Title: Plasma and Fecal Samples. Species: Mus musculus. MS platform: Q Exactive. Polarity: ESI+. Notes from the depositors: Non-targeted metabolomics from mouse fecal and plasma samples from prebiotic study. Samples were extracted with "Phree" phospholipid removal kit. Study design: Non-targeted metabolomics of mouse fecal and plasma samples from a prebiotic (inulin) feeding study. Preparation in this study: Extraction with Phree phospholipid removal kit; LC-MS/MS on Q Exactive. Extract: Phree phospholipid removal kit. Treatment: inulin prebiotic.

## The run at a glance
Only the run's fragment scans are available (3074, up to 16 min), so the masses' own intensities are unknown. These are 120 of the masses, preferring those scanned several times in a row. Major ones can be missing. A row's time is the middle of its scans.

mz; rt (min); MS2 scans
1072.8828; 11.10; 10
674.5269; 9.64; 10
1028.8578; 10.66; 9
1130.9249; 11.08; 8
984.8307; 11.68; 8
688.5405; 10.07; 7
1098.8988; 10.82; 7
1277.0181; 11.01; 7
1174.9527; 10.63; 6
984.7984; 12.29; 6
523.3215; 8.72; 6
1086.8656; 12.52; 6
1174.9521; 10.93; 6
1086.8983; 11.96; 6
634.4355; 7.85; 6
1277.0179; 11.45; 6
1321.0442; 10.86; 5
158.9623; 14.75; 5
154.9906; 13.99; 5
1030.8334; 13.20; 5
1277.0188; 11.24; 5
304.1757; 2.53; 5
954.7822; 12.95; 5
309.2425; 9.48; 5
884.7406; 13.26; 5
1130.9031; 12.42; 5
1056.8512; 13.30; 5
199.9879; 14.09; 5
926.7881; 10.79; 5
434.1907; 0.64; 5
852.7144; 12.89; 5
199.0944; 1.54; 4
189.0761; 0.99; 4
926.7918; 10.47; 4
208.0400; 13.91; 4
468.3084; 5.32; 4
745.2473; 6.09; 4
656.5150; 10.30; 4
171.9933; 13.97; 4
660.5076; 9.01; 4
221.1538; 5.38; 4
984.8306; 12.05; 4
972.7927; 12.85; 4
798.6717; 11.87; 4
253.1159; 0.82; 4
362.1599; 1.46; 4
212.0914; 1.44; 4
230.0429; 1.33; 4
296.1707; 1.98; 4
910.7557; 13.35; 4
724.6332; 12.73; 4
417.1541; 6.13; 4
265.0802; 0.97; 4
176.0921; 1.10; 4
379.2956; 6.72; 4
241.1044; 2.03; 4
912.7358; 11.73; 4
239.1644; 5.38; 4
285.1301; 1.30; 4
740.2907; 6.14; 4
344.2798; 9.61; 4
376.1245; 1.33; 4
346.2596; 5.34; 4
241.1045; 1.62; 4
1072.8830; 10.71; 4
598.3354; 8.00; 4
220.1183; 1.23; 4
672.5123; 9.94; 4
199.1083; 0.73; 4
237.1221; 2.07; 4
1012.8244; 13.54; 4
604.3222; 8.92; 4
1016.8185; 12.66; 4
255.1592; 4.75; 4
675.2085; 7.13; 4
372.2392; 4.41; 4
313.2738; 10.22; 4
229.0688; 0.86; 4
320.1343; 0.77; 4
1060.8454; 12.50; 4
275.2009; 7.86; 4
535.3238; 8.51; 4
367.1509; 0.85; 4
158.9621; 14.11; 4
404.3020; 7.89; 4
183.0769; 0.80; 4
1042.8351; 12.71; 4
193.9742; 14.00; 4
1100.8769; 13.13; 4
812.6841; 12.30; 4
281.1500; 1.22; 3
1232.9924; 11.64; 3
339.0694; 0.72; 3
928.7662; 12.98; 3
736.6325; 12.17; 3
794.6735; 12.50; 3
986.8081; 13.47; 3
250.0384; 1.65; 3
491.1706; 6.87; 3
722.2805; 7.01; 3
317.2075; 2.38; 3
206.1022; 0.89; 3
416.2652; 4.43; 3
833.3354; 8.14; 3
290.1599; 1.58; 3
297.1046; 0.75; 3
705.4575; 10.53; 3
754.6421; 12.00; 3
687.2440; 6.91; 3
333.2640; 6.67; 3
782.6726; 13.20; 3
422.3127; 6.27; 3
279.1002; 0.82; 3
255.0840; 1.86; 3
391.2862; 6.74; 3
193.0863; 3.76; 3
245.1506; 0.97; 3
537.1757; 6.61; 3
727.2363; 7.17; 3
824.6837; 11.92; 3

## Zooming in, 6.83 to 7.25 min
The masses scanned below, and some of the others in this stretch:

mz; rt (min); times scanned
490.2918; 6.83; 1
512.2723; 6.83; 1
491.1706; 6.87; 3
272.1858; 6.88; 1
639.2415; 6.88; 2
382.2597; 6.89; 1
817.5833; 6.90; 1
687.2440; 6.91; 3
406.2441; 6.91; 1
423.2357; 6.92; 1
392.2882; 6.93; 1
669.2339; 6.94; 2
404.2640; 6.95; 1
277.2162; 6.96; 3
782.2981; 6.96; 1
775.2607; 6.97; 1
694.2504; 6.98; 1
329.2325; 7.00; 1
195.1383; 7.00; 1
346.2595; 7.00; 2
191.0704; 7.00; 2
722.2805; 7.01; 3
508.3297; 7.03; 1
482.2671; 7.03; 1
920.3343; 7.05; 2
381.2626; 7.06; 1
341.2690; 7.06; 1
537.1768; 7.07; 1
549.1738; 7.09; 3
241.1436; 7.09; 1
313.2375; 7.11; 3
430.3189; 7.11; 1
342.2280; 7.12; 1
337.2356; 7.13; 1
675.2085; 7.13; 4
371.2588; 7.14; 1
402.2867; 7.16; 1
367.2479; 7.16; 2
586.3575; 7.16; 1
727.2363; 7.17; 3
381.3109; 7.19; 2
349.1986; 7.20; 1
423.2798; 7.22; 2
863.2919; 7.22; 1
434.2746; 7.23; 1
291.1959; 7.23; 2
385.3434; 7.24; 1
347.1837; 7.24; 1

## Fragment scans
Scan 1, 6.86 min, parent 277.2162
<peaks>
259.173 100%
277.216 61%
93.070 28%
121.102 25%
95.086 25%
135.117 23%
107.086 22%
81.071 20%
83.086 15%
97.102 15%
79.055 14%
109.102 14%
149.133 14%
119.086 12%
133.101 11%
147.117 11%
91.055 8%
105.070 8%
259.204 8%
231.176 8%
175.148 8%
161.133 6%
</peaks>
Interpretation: The ion is C18H29O2+. Class: Fatty Acyls.
Assigned peaks: m/z 79.055 C6H7+; m/z 81.071 C6H9+; m/z 83.086 C6H11+; m/z 91.055 C7H7+; m/z 93.070 C7H9+; m/z 95.086 C7H11+; m/z 97.102 C7H13+; m/z 105.070 C8H9+; m/z 107.086 C8H11+; m/z 109.102 C8H13+; m/z 119.086 C9H11+; m/z 121.102 C9H13+; m/z 133.101 C10H13+; m/z 135.117 C10H15+; m/z 147.117 C11H15+; m/z 149.133 C11H17+; m/z 161.133 C12H17+; m/z 175.148 C13H19+; m/z 277.216 C18H29O2+ (precursor)

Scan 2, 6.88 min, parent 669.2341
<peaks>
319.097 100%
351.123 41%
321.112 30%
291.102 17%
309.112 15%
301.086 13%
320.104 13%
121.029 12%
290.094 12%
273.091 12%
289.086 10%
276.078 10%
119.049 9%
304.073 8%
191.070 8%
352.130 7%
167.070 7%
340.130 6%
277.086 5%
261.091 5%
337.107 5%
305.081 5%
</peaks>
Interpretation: Tentative composition C38H37O11+.
Assigned peaks: m/z 119.049 C8H7O+; m/z 121.029 C7H5O2+; m/z 167.070 C9H11O3+; m/z 191.070 C11H11O3+; m/z 261.091 C18H13O2+; m/z 273.091 C19H13O2+; m/z 277.086 C18H13O3+; m/z 289.086 C19H13O3+; m/z 290.094 C19H14O3+•; m/z 291.102 C19H15O3+; m/z 301.086 C20H13O3+; m/z 305.081 C19H13O4+; m/z 309.112 C19H17O4+; m/z 319.097 C20H15O4+; m/z 320.104 C20H16O4+•; m/z 321.112 C20H17O4+; m/z 337.107 C20H17O5+; m/z 351.123 C21H19O5+

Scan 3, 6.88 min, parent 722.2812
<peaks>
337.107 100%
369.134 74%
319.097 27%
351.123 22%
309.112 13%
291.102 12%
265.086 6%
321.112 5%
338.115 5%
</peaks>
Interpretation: Tentative composition C38H44NO13+.
Assigned peaks: m/z 265.086 C17H13O3+; m/z 291.102 C19H15O3+; m/z 309.112 C19H17O4+; m/z 319.097 C20H15O4+; m/z 321.112 C20H17O4+; m/z 337.107 C20H17O5+; m/z 351.123 C21H19O5+; m/z 369.134 C21H21O6+

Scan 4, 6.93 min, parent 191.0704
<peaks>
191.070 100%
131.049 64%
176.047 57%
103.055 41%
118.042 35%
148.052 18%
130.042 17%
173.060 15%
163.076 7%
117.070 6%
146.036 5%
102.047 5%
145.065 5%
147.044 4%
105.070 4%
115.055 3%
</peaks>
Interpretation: The ion is C11H11O3+.
Assigned peaks: m/z 103.055 C8H7+ (loss of C3H4O3); m/z 105.070 C8H9+ (loss of C3H2O3); m/z 115.055 C9H7+ (loss of C2H4O3); m/z 117.070 C9H9+ (loss of C2H2O3); m/z 118.042 C8H6O+•; m/z 130.042 C9H6O+•; m/z 131.049 C9H7O+ (loss of C2H4O2); m/z 145.065 C10H9O+ (loss of CH2O2); m/z 147.044 C9H7O2+ (loss of C2H4O); m/z 148.052 C9H8O2+•; m/z 163.076 C10H11O2+ (loss of CO); m/z 173.060 C11H9O2+ (loss of H2O); m/z 176.047 C10H8O3+•; m/z 191.070 C11H11O3+ (precursor)

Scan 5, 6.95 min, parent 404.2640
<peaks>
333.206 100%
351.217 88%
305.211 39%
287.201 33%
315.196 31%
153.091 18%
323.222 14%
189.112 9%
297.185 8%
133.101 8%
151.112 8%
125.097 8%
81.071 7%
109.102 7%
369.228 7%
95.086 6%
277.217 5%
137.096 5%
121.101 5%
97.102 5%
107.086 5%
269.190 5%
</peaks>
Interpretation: Ion C20H38NO7+, likely [M+NH4]+ of C20H34O7; structure open.
Assigned peaks: m/z 81.071 C6H9+; m/z 95.086 C7H11+; m/z 97.102 C7H13+; m/z 107.086 C8H11+; m/z 109.102 C8H13+; m/z 121.101 C9H13+; m/z 125.097 C8H13O+; m/z 133.101 C10H13+; m/z 137.096 C9H13O+; m/z 151.112 C10H15O+; m/z 153.091 C9H13O2+; m/z 189.112 C9H17O4+; m/z 269.190 C19H25O+; m/z 277.217 C18H29O2+; m/z 287.201 C19H27O2+; m/z 305.211 C19H29O3+; m/z 315.196 C20H27O3+; m/z 323.222 C19H31O4+; m/z 333.206 C20H29O4+; m/z 351.217 C20H31O5+ (loss of 2 H2O + NH3); m/z 369.228 C20H33O6+ (loss of H2O + NH3)

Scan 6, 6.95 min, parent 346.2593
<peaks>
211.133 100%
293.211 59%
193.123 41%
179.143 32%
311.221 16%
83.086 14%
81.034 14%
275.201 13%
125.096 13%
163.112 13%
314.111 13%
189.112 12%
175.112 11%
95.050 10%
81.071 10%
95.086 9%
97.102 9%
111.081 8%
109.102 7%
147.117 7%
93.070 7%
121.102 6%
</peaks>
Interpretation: Ion C18H36NO5+, likely [M+NH4]+ of C18H32O5; structure open.
Assigned peaks: m/z 81.034 C5H5O+; m/z 81.071 C6H9+; m/z 83.086 C6H11+; m/z 93.070 C7H9+; m/z 95.050 C6H7O+; m/z 95.086 C7H11+; m/z 97.102 C7H13+; m/z 109.102 C8H13+; m/z 111.081 C7H11O+; m/z 121.102 C9H13+; m/z 125.096 C8H13O+; m/z 147.117 C11H15+; m/z 163.112 C11H15O+; m/z 175.112 C12H15O+; m/z 179.143 C12H19O+; m/z 189.112 C9H17O4+; m/z 275.201 C18H27O2+; m/z 293.211 C18H29O3+ (loss of 2 H2O + NH3); m/z 311.221 C18H31O4+ (loss of H2O + NH3)

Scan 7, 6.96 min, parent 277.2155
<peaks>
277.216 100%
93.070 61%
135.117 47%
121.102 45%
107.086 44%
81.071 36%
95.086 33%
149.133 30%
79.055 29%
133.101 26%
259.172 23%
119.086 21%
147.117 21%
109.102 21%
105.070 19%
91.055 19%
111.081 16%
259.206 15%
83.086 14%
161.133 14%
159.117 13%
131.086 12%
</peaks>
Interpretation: The ion is C18H29O2+.
Assigned peaks: m/z 79.055 C6H7+; m/z 81.071 C6H9+; m/z 83.086 C6H11+; m/z 91.055 C7H7+; m/z 93.070 C7H9+; m/z 95.086 C7H11+; m/z 105.070 C8H9+; m/z 107.086 C8H11+; m/z 109.102 C8H13+; m/z 111.081 C7H11O+; m/z 119.086 C9H11+; m/z 121.102 C9H13+; m/z 131.086 C10H11+; m/z 133.101 C10H13+; m/z 135.117 C10H15+; m/z 147.117 C11H15+; m/z 149.133 C11H17+; m/z 159.117 C12H15+; m/z 161.133 C12H17+; m/z 259.206 C18H27O+ (loss of H2O); m/z 277.216 C18H29O2+ (precursor)

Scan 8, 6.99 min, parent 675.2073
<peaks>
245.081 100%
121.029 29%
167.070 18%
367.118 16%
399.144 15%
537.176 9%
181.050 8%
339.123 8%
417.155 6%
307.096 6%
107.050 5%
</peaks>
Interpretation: Tentative composition C36H35O13+.
Assigned peaks: m/z 107.050 C7H7O+; m/z 121.029 C7H5O2+; m/z 167.070 C9H11O3+; m/z 181.050 C9H9O4+; m/z 245.081 C14H13O4+; m/z 307.096 C19H15O4+; m/z 339.123 C20H19O5+; m/z 367.118 C21H19O6+; m/z 399.144 C22H23O7+; m/z 417.155 C22H25O8+; m/z 537.176 C29H29O10+

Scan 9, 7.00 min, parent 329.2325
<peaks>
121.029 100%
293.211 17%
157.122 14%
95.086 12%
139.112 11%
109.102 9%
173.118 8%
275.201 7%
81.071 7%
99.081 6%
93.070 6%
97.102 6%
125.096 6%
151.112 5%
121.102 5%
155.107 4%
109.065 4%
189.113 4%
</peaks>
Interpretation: Elutes with scan 6, and the two masses fit one molecule, C18H32O5, as [M+NH4]+ there and [M+H]+ here. That would make the ion C18H33O5+.
Assigned peaks: m/z 81.071 C6H9+; m/z 93.070 C7H9+; m/z 95.086 C7H11+; m/z 97.102 C7H13+; m/z 99.081 C6H11O+; m/z 109.065 C7H9O+; m/z 109.102 C8H13+; m/z 121.029 C7H5O2+; m/z 121.102 C9H13+; m/z 125.096 C8H13O+; m/z 139.112 C9H15O+; m/z 151.112 C10H15O+; m/z 155.107 C9H15O2+; m/z 157.122 C9H17O2+; m/z 173.118 C9H17O3+; m/z 189.113 C9H17O4+; m/z 275.201 C18H27O2+ (loss of 3 H2O); m/z 293.211 C18H29O3+ (loss of 2 H2O)

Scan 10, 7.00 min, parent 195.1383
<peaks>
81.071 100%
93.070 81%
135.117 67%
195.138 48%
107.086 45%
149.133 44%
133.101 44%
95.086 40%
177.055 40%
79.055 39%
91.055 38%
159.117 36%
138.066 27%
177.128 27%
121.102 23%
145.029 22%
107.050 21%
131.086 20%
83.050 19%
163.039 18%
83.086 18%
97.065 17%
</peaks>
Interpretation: The ion is C12H19O2+.
Assigned peaks: m/z 79.055 C6H7+; m/z 81.071 C6H9+; m/z 83.050 C5H7O+; m/z 83.086 C6H11+; m/z 91.055 C7H7+; m/z 93.070 C7H9+; m/z 95.086 C7H11+; m/z 97.065 C6H9O+ (loss of C6H10O); m/z 107.050 C7H7O+ (loss of C5H12O); m/z 107.086 C8H11+ (loss of C4H8O2); m/z 121.102 C9H13+ (loss of C3H6O2); m/z 131.086 C10H11+; m/z 133.101 C10H13+ (loss of C2H6O2); m/z 135.117 C10H15+ (loss of C2H4O2); m/z 149.133 C11H17+ (loss of CH2O2); m/z 159.117 C12H15+ (loss of 2 H2O); m/z 177.128 C12H17O+ (loss of H2O); m/z 195.138 C12H19O2+ (precursor)

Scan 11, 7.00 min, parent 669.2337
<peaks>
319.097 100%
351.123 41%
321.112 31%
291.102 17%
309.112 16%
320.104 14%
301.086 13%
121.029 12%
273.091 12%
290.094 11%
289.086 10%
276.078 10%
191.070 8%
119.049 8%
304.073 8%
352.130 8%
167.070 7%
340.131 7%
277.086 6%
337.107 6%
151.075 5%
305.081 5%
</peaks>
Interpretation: Tentative composition C38H37O11+.
Assigned peaks: m/z 119.049 C8H7O+; m/z 121.029 C7H5O2+; m/z 151.075 C9H11O2+; m/z 167.070 C9H11O3+; m/z 191.070 C11H11O3+; m/z 273.091 C19H13O2+; m/z 276.078 C18H12O3+•; m/z 277.086 C18H13O3+; m/z 289.086 C19H13O3+; m/z 290.094 C19H14O3+•; m/z 291.102 C19H15O3+; m/z 301.086 C20H13O3+; m/z 305.081 C19H13O4+; m/z 309.112 C19H17O4+; m/z 319.097 C20H15O4+; m/z 320.104 C20H16O4+•; m/z 321.112 C20H17O4+; m/z 337.107 C20H17O5+; m/z 351.123 C21H19O5+

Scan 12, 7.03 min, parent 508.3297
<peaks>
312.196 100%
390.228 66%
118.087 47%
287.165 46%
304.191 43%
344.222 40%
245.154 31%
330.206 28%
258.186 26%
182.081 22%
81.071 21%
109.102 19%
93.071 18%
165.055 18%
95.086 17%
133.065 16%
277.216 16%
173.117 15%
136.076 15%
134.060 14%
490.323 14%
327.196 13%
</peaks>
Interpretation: Ranked ion formulas (unconfirmed): C28H46NO7+ 0.64. Under C28H46NO7+: fragments: 390.228 C22H32NO5+, 344.222 C21H30NO3+, 330.206 C20H28NO3+, 304.191 C18H26NO3+, 287.165 C18H23O3+, 277.216 C18H29O2+, 258.186 C17H24NO+, 245.154 C16H21O2+, 182.081 C9H12NO3+, 173.117 C9H17O3+, 165.055 C9H9O3+, 136.076 C8H10NO+, 134.060 C8H8NO+, 133.065 C9H9O+, 118.087 C5H12NO2+, 109.102 C8H13+, 95.086 C7H11+, 93.071 C7H9+, 81.071 C6H9+.

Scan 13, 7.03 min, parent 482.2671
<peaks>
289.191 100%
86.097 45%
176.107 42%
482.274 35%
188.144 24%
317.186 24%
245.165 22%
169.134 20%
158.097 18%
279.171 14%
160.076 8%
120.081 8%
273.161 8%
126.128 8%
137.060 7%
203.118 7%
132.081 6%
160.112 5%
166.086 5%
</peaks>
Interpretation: By mass alone: 160.112 C11H14N+, 158.097 C11H12N+, 132.081 C9H10N+, 126.128 C8H16N+, 120.081 C8H10N+, 86.097 C5H12N+. Commonly read as 86.097 (leucine or isoleucine immonium), though other structures fit.

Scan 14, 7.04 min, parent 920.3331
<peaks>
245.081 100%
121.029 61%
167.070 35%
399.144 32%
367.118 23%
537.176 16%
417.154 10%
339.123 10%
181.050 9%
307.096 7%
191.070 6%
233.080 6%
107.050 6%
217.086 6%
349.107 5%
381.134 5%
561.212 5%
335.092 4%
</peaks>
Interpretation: Ion C47H54NO18+, likely [M+NH4]+ of C47H50O18; structure open.
Assigned peaks: m/z 107.050 C7H7O+; m/z 121.029 C7H5O2+; m/z 167.070 C9H11O3+; m/z 181.050 C9H9O4+; m/z 191.070 C11H11O3+; m/z 217.086 C13H13O3+; m/z 245.081 C14H13O4+; m/z 307.096 C19H15O4+; m/z 335.092 C20H15O5+; m/z 339.123 C20H19O5+; m/z 349.107 C21H17O5+; m/z 367.118 C21H19O6+; m/z 381.134 C22H21O6+; m/z 399.144 C22H23O7+; m/z 417.154 C22H25O8+; m/z 537.176 C29H29O10+; m/z 561.212 C32H33O9+

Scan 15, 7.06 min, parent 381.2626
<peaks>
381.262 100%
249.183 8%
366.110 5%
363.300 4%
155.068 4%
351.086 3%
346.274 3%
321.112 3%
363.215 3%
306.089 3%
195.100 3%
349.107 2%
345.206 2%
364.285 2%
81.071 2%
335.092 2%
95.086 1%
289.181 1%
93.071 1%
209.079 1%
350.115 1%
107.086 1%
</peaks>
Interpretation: By mass alone: 107.086 C8H11+, 95.086 C7H11+, 93.071 C7H9+, 81.071 C6H9+.

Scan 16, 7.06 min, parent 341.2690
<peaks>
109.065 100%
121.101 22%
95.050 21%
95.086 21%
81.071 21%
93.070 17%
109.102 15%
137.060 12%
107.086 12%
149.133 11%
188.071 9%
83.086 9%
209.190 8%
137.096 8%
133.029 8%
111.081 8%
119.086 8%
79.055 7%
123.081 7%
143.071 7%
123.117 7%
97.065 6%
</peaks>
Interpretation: The ion is C20H37O4+.
Assigned peaks: m/z 79.055 C6H7+; m/z 81.071 C6H9+; m/z 83.086 C6H11+; m/z 93.070 C7H9+; m/z 95.050 C6H7O+; m/z 95.086 C7H11+; m/z 97.065 C6H9O+; m/z 107.086 C8H11+; m/z 109.065 C7H9O+; m/z 109.102 C8H13+; m/z 111.081 C7H11O+; m/z 119.086 C9H11+; m/z 121.101 C9H13+; m/z 123.081 C8H11O+; m/z 123.117 C9H15+; m/z 137.060 C8H9O2+; m/z 137.096 C9H13O+; m/z 143.071 C7H11O3+; m/z 149.133 C11H17+; m/z 209.190 C14H25O+

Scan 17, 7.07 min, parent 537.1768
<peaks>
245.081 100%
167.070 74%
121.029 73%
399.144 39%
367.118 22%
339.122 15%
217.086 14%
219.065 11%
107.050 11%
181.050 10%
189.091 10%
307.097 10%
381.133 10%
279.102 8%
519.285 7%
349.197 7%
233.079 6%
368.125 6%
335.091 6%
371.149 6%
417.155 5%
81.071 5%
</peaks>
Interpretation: Ion C29H29O10+, likely [M+H]+ of C29H28O10; structure open.
Assigned peaks: m/z 81.071 C6H9+; m/z 107.050 C7H7O+; m/z 121.029 C7H5O2+; m/z 167.070 C9H11O3+; m/z 181.050 C9H9O4+; m/z 189.091 C12H13O2+; m/z 217.086 C13H13O3+; m/z 219.065 C12H11O4+; m/z 245.081 C14H13O4+; m/z 279.102 C18H15O3+; m/z 307.097 C19H15O4+; m/z 335.091 C20H15O5+; m/z 339.122 C20H19O5+; m/z 367.118 C21H19O6+; m/z 371.149 C21H23O6+; m/z 381.133 C22H21O6+; m/z 399.144 C22H23O7+; m/z 417.155 C22H25O8+

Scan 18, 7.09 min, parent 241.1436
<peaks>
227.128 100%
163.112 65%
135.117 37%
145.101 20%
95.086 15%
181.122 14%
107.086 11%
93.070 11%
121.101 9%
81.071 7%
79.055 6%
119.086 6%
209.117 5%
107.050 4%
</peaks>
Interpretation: Ion C13H21O4+, likely [M+H]+ of C13H20O4; structure open.
Assigned peaks: m/z 79.055 C6H7+; m/z 81.071 C6H9+; m/z 93.070 C7H9+; m/z 95.086 C7H11+; m/z 107.050 C7H7O+; m/z 107.086 C8H11+; m/z 119.086 C9H11+; m/z 121.101 C9H13+; m/z 135.117 C10H15+; m/z 145.101 C11H13+; m/z 163.112 C11H15O+ (loss of C2H6O3); m/z 181.122 C11H17O2+ (loss of C2H4O2); m/z 209.117 C12H17O3+ (loss of CH4O); m/z 227.128 C12H19O4+ (loss of CH2)

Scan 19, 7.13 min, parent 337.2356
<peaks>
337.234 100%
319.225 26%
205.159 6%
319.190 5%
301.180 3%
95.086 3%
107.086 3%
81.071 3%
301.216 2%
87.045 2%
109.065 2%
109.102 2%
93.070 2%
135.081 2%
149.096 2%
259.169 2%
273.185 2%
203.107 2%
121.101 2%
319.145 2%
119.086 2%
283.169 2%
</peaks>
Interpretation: Tentative composition C18H34NaO4+.
Assigned peaks: m/z 81.071 C6H9+; m/z 87.045 C4H7O2+; m/z 93.070 C7H9+; m/z 95.086 C7H11+; m/z 107.086 C8H11+; m/z 109.065 C7H9O+; m/z 109.102 C8H13+; m/z 119.086 C9H11+; m/z 121.101 C9H13+; m/z 135.081 C9H11O+; m/z 149.096 C10H13O+; m/z 319.225 C18H32NaO3+ (loss of H2O); m/z 337.234 C18H34NaO4+ (precursor)

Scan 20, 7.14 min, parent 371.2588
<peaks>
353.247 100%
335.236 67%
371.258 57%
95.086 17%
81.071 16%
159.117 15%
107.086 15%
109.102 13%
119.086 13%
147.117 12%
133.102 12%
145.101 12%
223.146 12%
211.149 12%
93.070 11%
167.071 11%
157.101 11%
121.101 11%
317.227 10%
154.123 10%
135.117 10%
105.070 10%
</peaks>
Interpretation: The ion is C24H35O3+.
Assigned peaks: m/z 81.071 C6H9+; m/z 93.070 C7H9+; m/z 95.086 C7H11+; m/z 105.070 C8H9+; m/z 107.086 C8H11+; m/z 109.102 C8H13+; m/z 119.086 C9H11+; m/z 121.101 C9H13+; m/z 133.102 C10H13+; m/z 135.117 C10H15+; m/z 145.101 C11H13+; m/z 147.117 C11H15+; m/z 157.101 C12H13+; m/z 159.117 C12H15+; m/z 167.071 C9H11O3+; m/z 211.149 C16H19+; m/z 317.227 C24H29+ (loss of 3 H2O); m/z 335.236 C24H31O+ (loss of 2 H2O); m/z 353.247 C24H33O2+ (loss of H2O); m/z 371.258 C24H35O3+ (precursor)

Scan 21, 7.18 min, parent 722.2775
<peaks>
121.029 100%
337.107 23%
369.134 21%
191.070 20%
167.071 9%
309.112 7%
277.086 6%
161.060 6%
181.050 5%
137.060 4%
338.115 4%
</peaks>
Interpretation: Tentative composition C38H44NO13+. This ion alone may not settle the call.
Assigned peaks: m/z 121.029 C7H5O2+; m/z 137.060 C8H9O2+; m/z 161.060 C10H9O2+; m/z 167.071 C9H11O3+; m/z 181.050 C9H9O4+; m/z 191.070 C11H11O3+; m/z 277.086 C18H13O3+; m/z 309.112 C19H17O4+; m/z 337.107 C20H17O5+; m/z 369.134 C21H21O6+

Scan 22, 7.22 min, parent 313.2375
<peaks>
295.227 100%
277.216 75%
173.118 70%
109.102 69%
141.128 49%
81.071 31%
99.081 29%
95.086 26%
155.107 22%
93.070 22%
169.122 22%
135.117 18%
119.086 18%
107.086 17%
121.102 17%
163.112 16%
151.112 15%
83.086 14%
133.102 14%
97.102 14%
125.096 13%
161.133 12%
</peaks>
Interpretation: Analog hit: FA 18:2;O3 | [M+H-H2O]+ | delta +2.0157 | +H2. (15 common, 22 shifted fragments) Ion formula C18H33O4+. The formula is firmer than the structure.
Assigned peaks: m/z 81.071 C6H9+; m/z 83.086 C6H11+; m/z 93.070 C7H9+; m/z 95.086 C7H11+; m/z 97.102 C7H13+; m/z 99.081 C6H11O+; m/z 107.086 C8H11+; m/z 109.102 C8H13+; m/z 119.086 C9H11+; m/z 121.102 C9H13+; m/z 125.096 C8H13O+; m/z 133.102 C10H13+; m/z 135.117 C10H15+; m/z 151.112 C10H15O+; m/z 161.133 C12H17+; m/z 163.112 C11H15O+; m/z 277.216 C18H29O2+ (loss of 2 H2O); m/z 295.227 C18H31O3+ (loss of H2O)

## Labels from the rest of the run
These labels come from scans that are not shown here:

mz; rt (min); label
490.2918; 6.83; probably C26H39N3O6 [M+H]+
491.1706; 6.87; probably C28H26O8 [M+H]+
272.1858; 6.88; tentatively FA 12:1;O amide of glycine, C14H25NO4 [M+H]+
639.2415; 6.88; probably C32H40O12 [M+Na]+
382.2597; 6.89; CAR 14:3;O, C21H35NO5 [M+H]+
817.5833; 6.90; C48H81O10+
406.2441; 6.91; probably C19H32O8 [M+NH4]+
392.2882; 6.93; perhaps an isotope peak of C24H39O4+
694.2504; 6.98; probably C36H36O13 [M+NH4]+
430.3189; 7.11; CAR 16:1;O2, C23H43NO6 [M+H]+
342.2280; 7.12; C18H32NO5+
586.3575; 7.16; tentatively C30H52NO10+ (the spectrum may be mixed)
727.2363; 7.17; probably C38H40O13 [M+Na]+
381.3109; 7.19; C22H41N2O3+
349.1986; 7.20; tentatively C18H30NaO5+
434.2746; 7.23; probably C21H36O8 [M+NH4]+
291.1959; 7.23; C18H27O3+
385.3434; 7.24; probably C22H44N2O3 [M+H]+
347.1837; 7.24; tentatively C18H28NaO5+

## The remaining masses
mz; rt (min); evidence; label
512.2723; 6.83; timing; probably [M+Na]+ of the molecule that gives 490.2918 (C26H39N3O6)
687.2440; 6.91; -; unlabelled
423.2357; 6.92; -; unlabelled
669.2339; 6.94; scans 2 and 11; tentatively C38H37O11+
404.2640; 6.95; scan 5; probably C20H34O7 [M+NH4]+
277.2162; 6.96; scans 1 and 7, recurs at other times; C18H29O2+ (perhaps background, or a peak's tail)
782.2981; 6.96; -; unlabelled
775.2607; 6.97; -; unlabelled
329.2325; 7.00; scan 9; probably C18H32O5 [M+H]+
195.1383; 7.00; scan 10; C12H19O2+
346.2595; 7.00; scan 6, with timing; probably [M+NH4]+ of the molecule that gives 329.2325 (C18H32O5)
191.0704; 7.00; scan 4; C11H11O3+
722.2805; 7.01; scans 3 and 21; tentatively C38H44NO13+
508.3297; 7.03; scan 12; unlabelled
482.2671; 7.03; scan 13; unlabelled
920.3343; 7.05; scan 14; probably C47H50O18 [M+NH4]+
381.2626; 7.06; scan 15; unlabelled
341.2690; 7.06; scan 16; C20H37O4+
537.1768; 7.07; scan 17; probably C29H28O10 [M+H]+
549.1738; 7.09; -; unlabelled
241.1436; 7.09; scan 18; probably C13H20O4 [M+H]+
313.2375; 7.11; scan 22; C18H33O4+
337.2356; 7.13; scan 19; tentatively C18H34NaO4+
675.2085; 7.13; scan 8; tentatively C36H35O13+
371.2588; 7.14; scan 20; C24H35O3+
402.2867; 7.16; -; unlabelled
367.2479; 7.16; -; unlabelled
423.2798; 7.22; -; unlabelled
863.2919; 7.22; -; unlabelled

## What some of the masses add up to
- At 6.83 min, 2 masses probably come from one molecule, C26H39N3O6: 490.2918 [M+H]+ and 512.2723 [M+Na]+.
- At 7.00 min, 2 masses probably come from one molecule, C18H32O5: 329.2325 [M+H]+ and 346.2595 [M+NH4]+.